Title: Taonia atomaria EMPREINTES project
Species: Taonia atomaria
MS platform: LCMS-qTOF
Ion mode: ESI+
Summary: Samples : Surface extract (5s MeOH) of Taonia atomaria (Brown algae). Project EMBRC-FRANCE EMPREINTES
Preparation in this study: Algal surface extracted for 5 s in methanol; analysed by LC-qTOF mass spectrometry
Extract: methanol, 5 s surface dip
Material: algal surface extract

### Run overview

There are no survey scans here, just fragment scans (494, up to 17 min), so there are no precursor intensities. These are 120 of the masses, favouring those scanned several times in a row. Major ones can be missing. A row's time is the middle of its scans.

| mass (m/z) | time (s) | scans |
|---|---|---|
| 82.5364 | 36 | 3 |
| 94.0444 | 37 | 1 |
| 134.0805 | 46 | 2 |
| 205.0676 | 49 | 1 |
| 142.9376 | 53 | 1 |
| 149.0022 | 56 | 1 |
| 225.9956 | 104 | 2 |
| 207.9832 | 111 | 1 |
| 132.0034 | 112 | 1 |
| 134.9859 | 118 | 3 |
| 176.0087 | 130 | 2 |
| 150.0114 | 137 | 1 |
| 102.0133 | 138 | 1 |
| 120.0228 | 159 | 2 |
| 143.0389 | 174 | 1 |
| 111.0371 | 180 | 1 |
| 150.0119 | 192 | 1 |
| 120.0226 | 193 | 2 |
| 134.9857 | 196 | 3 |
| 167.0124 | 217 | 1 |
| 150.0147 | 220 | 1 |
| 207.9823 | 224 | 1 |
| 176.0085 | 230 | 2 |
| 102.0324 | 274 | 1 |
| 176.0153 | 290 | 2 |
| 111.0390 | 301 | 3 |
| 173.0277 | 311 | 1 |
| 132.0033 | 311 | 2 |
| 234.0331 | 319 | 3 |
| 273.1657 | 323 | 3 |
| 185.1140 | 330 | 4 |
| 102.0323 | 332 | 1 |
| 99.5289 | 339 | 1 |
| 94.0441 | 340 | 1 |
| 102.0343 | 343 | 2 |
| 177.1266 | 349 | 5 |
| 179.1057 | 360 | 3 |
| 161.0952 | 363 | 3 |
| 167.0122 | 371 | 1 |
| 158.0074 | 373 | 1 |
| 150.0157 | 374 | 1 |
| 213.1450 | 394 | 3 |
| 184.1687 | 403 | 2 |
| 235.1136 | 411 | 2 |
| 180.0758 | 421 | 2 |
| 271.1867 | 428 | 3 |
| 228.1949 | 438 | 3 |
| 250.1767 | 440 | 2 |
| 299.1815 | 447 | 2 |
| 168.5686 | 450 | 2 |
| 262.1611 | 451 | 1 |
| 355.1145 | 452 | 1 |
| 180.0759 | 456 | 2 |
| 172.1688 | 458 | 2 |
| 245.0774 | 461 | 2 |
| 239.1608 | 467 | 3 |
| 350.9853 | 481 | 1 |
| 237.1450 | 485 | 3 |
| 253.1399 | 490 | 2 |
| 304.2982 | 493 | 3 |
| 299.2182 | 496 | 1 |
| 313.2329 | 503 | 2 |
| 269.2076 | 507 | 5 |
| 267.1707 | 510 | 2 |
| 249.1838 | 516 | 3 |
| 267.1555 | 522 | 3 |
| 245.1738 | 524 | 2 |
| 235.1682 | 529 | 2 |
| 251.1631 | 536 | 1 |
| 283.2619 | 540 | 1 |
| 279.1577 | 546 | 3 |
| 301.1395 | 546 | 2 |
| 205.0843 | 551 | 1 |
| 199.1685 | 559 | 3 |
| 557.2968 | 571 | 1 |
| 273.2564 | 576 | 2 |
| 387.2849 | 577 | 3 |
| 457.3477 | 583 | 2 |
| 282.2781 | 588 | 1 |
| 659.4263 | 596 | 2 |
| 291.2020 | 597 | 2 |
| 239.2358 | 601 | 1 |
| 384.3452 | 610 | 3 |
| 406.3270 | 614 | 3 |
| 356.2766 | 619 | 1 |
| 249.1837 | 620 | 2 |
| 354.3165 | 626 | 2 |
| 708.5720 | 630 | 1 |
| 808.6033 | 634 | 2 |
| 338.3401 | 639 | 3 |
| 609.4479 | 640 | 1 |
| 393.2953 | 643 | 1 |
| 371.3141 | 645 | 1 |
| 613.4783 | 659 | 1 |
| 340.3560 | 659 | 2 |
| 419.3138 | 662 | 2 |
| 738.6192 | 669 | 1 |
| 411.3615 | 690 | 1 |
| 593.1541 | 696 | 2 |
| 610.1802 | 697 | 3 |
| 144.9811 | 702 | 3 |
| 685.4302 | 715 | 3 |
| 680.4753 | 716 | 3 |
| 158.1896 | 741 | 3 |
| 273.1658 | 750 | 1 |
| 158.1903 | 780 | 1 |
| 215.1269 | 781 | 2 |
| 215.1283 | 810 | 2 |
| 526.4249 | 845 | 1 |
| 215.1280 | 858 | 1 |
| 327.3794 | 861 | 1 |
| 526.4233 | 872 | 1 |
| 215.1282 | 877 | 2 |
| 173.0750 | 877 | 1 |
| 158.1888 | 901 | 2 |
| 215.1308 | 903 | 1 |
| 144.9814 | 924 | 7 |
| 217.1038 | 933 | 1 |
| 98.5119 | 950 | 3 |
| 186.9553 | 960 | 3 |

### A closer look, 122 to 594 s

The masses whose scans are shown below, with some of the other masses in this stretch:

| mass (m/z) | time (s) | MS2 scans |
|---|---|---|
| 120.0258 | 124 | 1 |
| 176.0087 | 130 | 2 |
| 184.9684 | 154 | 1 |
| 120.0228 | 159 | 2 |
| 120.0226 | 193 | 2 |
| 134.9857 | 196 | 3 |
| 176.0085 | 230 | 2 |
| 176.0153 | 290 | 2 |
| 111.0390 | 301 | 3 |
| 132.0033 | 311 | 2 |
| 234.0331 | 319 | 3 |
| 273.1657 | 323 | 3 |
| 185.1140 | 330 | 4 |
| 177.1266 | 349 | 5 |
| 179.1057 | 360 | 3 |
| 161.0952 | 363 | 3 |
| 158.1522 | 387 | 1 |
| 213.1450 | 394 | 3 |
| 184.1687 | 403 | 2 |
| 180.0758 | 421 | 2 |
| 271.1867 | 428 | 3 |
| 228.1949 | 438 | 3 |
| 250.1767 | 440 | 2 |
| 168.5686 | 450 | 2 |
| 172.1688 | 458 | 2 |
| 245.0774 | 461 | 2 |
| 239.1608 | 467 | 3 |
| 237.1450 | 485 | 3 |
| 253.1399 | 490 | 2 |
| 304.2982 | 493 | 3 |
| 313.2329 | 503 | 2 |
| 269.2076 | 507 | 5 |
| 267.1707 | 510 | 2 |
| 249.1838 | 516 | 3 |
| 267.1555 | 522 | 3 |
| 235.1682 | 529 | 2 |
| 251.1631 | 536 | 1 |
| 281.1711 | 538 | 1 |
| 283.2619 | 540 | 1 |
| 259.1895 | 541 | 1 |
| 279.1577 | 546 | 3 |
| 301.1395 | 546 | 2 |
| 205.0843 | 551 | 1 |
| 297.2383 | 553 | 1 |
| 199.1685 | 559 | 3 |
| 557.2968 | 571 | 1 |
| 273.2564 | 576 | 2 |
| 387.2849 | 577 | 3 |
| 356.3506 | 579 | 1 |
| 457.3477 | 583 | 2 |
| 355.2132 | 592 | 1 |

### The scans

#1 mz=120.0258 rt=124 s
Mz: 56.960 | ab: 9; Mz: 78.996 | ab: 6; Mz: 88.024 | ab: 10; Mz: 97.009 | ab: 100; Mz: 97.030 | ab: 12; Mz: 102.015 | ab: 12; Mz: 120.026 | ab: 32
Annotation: Precursor loses H2O to 102.015.

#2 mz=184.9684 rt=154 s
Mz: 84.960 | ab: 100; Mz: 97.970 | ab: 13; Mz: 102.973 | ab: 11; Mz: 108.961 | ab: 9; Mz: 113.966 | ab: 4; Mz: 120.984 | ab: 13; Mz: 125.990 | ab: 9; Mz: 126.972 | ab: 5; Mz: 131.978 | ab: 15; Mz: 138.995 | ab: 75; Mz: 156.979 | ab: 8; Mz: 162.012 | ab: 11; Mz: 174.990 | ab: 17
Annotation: Reads as inorganic or metal-containing ion.

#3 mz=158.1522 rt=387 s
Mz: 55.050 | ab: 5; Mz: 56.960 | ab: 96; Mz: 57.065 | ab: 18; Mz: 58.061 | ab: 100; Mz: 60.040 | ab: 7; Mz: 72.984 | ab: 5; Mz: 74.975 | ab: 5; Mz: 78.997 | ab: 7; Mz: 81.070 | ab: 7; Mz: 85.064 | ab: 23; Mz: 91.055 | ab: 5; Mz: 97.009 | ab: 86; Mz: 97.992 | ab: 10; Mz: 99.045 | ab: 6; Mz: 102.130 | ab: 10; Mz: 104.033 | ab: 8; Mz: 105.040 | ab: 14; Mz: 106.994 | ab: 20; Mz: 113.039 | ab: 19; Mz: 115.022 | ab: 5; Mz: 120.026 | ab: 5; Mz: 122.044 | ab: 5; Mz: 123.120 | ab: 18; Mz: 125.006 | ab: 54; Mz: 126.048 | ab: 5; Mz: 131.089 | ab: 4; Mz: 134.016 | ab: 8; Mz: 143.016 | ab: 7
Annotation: Unassigned.

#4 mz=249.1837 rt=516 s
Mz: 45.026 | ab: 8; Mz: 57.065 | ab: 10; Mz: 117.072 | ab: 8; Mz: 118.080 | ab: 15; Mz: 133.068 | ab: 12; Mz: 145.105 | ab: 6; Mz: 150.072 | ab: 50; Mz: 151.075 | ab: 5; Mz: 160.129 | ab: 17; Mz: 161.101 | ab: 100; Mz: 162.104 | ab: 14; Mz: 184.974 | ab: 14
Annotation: Ion formula probably C16H25O2+. This scan alone may not settle the call. Some main peaks are unassigned, so the spectrum may be mixed.

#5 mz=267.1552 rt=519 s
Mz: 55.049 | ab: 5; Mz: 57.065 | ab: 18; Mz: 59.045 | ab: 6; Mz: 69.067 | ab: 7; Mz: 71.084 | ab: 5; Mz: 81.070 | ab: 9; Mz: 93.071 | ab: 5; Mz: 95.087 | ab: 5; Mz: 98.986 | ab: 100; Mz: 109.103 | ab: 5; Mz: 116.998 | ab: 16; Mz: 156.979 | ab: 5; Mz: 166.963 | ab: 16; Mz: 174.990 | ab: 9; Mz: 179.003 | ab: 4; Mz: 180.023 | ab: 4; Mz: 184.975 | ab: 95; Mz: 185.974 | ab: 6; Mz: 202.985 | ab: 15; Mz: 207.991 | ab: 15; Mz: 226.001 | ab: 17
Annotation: The ion is C13H24NaO4+. Another ion of the same compound would help confirm this. Some main peaks are unassigned, so the spectrum may be mixed.

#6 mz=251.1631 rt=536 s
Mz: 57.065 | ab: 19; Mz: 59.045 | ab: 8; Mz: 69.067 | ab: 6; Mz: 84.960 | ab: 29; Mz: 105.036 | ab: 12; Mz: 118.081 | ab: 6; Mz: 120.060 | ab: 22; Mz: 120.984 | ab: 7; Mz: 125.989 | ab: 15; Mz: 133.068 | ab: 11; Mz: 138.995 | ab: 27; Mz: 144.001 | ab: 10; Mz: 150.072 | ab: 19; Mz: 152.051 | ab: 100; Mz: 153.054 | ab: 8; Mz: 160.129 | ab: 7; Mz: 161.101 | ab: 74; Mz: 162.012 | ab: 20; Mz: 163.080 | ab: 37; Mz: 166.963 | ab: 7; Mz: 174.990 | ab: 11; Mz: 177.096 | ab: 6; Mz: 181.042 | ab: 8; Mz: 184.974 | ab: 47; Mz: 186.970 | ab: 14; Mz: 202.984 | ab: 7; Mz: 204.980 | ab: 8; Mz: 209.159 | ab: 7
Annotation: Ion formula probably C15H23O3+. The call may need more than this one scan. Some main peaks are unassigned, so the spectrum may be mixed.

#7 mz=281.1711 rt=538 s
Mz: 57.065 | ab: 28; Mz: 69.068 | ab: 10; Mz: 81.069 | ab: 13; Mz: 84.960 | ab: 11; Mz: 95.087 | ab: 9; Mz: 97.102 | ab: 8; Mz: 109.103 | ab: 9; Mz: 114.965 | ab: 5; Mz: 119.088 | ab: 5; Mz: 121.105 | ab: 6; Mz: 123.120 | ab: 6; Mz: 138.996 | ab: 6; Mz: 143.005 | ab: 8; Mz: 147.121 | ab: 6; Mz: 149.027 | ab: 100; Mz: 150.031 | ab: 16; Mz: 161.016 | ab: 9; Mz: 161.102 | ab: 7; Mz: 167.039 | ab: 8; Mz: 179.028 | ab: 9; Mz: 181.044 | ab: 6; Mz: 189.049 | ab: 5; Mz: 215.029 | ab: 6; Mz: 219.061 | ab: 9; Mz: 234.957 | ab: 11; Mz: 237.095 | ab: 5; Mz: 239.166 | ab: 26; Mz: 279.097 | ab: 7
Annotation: Ion formula probably C14H26NaO4+. Another ion of the same compound would help confirm this. Some main peaks are unassigned, so the spectrum may be mixed.

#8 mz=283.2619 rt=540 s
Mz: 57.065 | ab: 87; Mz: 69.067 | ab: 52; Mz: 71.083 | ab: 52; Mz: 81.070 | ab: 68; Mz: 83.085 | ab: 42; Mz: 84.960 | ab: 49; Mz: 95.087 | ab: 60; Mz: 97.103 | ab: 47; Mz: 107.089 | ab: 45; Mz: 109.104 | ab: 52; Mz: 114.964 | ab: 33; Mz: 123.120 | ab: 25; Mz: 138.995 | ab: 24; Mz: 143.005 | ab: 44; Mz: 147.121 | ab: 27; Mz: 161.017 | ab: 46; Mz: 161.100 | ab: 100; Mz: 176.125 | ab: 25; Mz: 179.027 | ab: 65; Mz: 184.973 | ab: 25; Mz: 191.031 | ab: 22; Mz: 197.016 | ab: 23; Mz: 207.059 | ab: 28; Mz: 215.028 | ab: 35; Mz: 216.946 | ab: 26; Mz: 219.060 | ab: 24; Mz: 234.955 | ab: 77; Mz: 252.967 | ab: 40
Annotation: The ion is C18H35O2+. Some main peaks are unassigned, so the spectrum may be mixed.

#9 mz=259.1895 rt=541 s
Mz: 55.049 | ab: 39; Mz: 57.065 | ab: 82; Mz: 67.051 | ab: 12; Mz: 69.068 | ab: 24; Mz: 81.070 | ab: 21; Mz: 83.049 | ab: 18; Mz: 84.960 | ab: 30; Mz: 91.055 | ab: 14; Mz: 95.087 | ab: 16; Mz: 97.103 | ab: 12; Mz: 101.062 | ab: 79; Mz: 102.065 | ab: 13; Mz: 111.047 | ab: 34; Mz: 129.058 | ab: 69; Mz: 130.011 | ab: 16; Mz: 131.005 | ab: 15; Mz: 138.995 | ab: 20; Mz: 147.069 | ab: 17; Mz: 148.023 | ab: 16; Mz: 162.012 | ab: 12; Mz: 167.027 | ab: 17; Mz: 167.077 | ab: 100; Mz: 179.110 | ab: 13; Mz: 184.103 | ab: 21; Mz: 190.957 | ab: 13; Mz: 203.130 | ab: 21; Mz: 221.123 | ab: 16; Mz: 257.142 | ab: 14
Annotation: Ion formula probably C14H27O4+. This scan alone may not settle the call. Some main peaks are unassigned, so the spectrum may be mixed.

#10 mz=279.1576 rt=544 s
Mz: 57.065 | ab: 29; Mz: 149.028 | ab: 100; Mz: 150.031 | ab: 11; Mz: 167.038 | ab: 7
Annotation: The ion is C16H23O4+. This scan alone may not settle the call. Some main peaks are unassigned, so the spectrum may be mixed.

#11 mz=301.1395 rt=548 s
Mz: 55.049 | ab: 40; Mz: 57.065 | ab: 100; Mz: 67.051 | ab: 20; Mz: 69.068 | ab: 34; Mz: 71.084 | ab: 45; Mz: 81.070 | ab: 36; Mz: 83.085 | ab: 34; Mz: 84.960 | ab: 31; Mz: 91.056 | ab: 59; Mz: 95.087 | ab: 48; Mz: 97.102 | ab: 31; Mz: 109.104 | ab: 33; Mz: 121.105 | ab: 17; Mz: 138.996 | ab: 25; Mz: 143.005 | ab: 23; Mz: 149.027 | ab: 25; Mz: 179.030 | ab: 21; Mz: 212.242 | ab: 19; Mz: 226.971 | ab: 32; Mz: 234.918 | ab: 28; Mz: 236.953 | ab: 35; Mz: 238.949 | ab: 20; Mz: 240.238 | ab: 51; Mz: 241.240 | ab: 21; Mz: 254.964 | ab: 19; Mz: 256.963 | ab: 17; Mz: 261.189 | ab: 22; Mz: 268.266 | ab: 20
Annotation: Ion formula probably C16H22NaO4+. This scan alone may not settle the call. Some main peaks are unassigned, so the spectrum may be mixed.

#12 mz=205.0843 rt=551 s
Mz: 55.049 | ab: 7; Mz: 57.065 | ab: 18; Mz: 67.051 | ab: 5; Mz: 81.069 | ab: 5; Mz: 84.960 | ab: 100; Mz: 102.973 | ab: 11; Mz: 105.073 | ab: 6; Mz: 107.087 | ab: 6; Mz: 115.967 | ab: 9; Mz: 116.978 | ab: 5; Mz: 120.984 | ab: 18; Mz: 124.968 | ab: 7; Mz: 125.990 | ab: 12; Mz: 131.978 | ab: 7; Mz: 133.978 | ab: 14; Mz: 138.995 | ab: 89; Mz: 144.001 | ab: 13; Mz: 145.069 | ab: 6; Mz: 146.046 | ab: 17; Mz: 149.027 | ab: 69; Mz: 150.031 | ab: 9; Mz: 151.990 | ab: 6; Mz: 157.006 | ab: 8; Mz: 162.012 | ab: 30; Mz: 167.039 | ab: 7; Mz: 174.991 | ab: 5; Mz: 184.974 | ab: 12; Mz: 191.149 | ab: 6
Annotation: Ion formula probably C12H13O3+. This scan alone may not settle the call. Some main peaks are unassigned, so the spectrum may be mixed.

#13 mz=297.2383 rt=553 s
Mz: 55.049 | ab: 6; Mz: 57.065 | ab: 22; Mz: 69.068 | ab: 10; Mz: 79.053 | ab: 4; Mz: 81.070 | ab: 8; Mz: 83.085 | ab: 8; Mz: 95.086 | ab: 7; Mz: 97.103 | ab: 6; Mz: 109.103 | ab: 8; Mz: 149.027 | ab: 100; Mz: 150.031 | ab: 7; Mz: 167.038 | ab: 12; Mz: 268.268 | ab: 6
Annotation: Not annotated.

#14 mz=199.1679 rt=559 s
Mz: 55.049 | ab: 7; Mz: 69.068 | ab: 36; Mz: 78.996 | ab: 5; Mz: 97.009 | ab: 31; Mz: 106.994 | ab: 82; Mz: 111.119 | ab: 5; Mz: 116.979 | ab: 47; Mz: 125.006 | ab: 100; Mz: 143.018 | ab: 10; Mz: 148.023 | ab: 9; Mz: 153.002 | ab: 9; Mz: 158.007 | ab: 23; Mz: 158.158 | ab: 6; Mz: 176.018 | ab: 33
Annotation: Likely formula C12H22O2 ([M+H]+, ion C12H23O2+). Some main peaks are unassigned, so the spectrum may be mixed.

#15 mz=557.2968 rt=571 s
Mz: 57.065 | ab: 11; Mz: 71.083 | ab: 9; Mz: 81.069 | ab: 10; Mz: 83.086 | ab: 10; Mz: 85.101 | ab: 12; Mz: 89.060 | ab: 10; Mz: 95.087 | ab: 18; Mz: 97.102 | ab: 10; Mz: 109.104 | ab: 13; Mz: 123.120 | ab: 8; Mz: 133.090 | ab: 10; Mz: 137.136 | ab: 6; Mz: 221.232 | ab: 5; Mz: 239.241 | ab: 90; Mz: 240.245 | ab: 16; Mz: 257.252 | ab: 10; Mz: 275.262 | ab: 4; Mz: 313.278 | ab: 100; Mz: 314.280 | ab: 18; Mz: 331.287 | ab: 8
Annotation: The ion is C25H49O11S+. This scan alone may not settle the call.

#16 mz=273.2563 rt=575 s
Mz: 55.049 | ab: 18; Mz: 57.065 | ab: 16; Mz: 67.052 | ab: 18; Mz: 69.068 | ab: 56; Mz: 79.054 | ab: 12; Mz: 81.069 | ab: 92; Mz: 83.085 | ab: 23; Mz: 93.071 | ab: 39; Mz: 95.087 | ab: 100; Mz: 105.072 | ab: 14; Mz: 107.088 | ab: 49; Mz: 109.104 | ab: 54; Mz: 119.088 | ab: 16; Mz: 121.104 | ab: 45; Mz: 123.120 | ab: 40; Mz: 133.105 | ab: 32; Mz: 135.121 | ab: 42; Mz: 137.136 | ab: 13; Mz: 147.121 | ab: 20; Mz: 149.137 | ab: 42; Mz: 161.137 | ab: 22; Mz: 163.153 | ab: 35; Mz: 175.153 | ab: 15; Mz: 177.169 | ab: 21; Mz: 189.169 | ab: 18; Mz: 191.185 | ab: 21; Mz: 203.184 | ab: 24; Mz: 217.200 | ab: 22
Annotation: Ion formula probably C20H33+. This scan alone may not settle the call. Some main peaks are unassigned, so the spectrum may be mixed.

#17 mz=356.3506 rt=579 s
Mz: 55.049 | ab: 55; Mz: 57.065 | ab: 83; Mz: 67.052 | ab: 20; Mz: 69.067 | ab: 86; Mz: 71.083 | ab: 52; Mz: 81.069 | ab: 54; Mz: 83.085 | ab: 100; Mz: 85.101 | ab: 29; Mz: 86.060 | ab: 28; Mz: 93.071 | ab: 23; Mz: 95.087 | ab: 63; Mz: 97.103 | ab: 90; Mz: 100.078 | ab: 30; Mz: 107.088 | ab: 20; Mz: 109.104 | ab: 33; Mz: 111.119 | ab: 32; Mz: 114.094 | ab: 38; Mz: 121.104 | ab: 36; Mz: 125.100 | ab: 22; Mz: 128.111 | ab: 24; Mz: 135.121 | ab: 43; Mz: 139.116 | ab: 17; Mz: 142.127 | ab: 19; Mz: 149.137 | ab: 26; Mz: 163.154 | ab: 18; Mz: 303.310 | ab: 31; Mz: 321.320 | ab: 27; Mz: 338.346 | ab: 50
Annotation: The ion is C22H46NO2+. This scan alone may not settle the call. Some main peaks are unassigned, so the spectrum may be mixed.

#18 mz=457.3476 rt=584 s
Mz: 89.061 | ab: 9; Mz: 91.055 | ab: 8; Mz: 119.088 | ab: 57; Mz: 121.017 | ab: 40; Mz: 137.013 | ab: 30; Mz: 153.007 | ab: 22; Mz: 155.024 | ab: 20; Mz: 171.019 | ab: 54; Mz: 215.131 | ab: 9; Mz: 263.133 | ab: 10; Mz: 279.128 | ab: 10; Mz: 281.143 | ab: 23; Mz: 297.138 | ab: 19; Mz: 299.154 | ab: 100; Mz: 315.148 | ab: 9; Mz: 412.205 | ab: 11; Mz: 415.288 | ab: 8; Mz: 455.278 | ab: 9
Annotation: Unassigned.

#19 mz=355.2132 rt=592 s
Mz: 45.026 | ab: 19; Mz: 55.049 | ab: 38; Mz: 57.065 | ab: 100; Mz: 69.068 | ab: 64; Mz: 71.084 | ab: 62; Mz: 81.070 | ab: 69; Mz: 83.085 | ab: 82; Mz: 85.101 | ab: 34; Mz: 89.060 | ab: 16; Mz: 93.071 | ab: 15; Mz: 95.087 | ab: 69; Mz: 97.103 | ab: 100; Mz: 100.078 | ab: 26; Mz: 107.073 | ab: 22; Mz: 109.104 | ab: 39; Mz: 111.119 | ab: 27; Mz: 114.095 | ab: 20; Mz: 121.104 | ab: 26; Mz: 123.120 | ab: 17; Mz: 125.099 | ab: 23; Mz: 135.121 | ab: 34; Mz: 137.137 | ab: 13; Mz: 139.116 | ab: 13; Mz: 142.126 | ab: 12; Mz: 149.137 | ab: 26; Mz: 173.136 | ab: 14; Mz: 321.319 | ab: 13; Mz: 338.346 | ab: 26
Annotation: Not annotated.

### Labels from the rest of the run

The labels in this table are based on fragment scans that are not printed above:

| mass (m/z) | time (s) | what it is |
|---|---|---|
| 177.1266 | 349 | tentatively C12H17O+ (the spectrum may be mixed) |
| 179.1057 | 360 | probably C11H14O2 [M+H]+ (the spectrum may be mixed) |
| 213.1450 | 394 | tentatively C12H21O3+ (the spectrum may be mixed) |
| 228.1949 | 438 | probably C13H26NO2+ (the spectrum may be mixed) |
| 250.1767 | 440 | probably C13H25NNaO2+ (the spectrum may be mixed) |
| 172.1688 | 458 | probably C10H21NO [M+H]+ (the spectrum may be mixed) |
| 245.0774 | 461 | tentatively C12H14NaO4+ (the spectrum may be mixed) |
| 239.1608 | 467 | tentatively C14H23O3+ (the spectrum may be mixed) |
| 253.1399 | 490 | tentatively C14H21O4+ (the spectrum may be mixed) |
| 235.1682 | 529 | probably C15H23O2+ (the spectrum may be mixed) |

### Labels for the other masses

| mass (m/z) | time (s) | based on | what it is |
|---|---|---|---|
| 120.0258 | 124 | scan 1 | unlabelled |
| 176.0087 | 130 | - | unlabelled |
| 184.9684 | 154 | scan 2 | probably an inorganic or metal-containing ion |
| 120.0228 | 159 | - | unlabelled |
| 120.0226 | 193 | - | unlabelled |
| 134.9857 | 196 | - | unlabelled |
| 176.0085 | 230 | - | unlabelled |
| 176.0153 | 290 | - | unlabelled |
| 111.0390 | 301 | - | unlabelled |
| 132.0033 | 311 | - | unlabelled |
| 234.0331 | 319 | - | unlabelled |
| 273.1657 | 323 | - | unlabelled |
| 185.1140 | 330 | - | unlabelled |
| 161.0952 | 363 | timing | probably [M+H-H2O]+ of the molecule that gives 179.1057 (C11H14O2) |
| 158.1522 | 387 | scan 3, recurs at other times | unlabelled (perhaps background, or a peak's tail) |
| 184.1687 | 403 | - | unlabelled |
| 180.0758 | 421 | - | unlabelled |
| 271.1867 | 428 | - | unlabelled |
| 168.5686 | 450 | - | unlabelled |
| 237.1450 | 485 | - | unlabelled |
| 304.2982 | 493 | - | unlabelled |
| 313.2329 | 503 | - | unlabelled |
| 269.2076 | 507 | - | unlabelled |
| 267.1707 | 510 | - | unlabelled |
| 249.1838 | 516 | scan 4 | tentatively C16H25O2+ (the spectrum may be mixed) |
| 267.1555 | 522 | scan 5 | probably C13H24NaO4+ (the spectrum may be mixed) |
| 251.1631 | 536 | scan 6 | tentatively C15H23O3+ (the spectrum may be mixed) |
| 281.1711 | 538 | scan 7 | tentatively C14H26NaO4+ (the spectrum may be mixed) |
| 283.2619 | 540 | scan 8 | probably C18H35O2+ (the spectrum may be mixed) |
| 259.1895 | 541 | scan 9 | tentatively C14H27O4+ (the spectrum may be mixed) |
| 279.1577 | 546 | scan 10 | probably C16H23O4+ (the spectrum may be mixed) |
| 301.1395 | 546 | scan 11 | tentatively C16H22NaO4+ (the spectrum may be mixed) |
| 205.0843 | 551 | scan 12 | tentatively C12H13O3+ (the spectrum may be mixed) |
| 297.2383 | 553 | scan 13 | unlabelled |
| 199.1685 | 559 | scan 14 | probably C12H22O2 [M+H]+ (the spectrum may be mixed) |
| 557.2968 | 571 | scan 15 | probably C25H49O11S+ |
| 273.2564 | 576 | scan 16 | tentatively C20H33+ (the spectrum may be mixed) |
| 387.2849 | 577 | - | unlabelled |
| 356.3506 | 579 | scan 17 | probably C22H46NO2+ (the spectrum may be mixed) |
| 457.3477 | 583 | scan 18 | unlabelled |
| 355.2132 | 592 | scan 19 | unlabelled |

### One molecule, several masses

- At 360 s, 2 masses probably come from one molecule, C11H14O2: 179.1057 [M+H]+ and 161.0952 [M+H-H2O]+.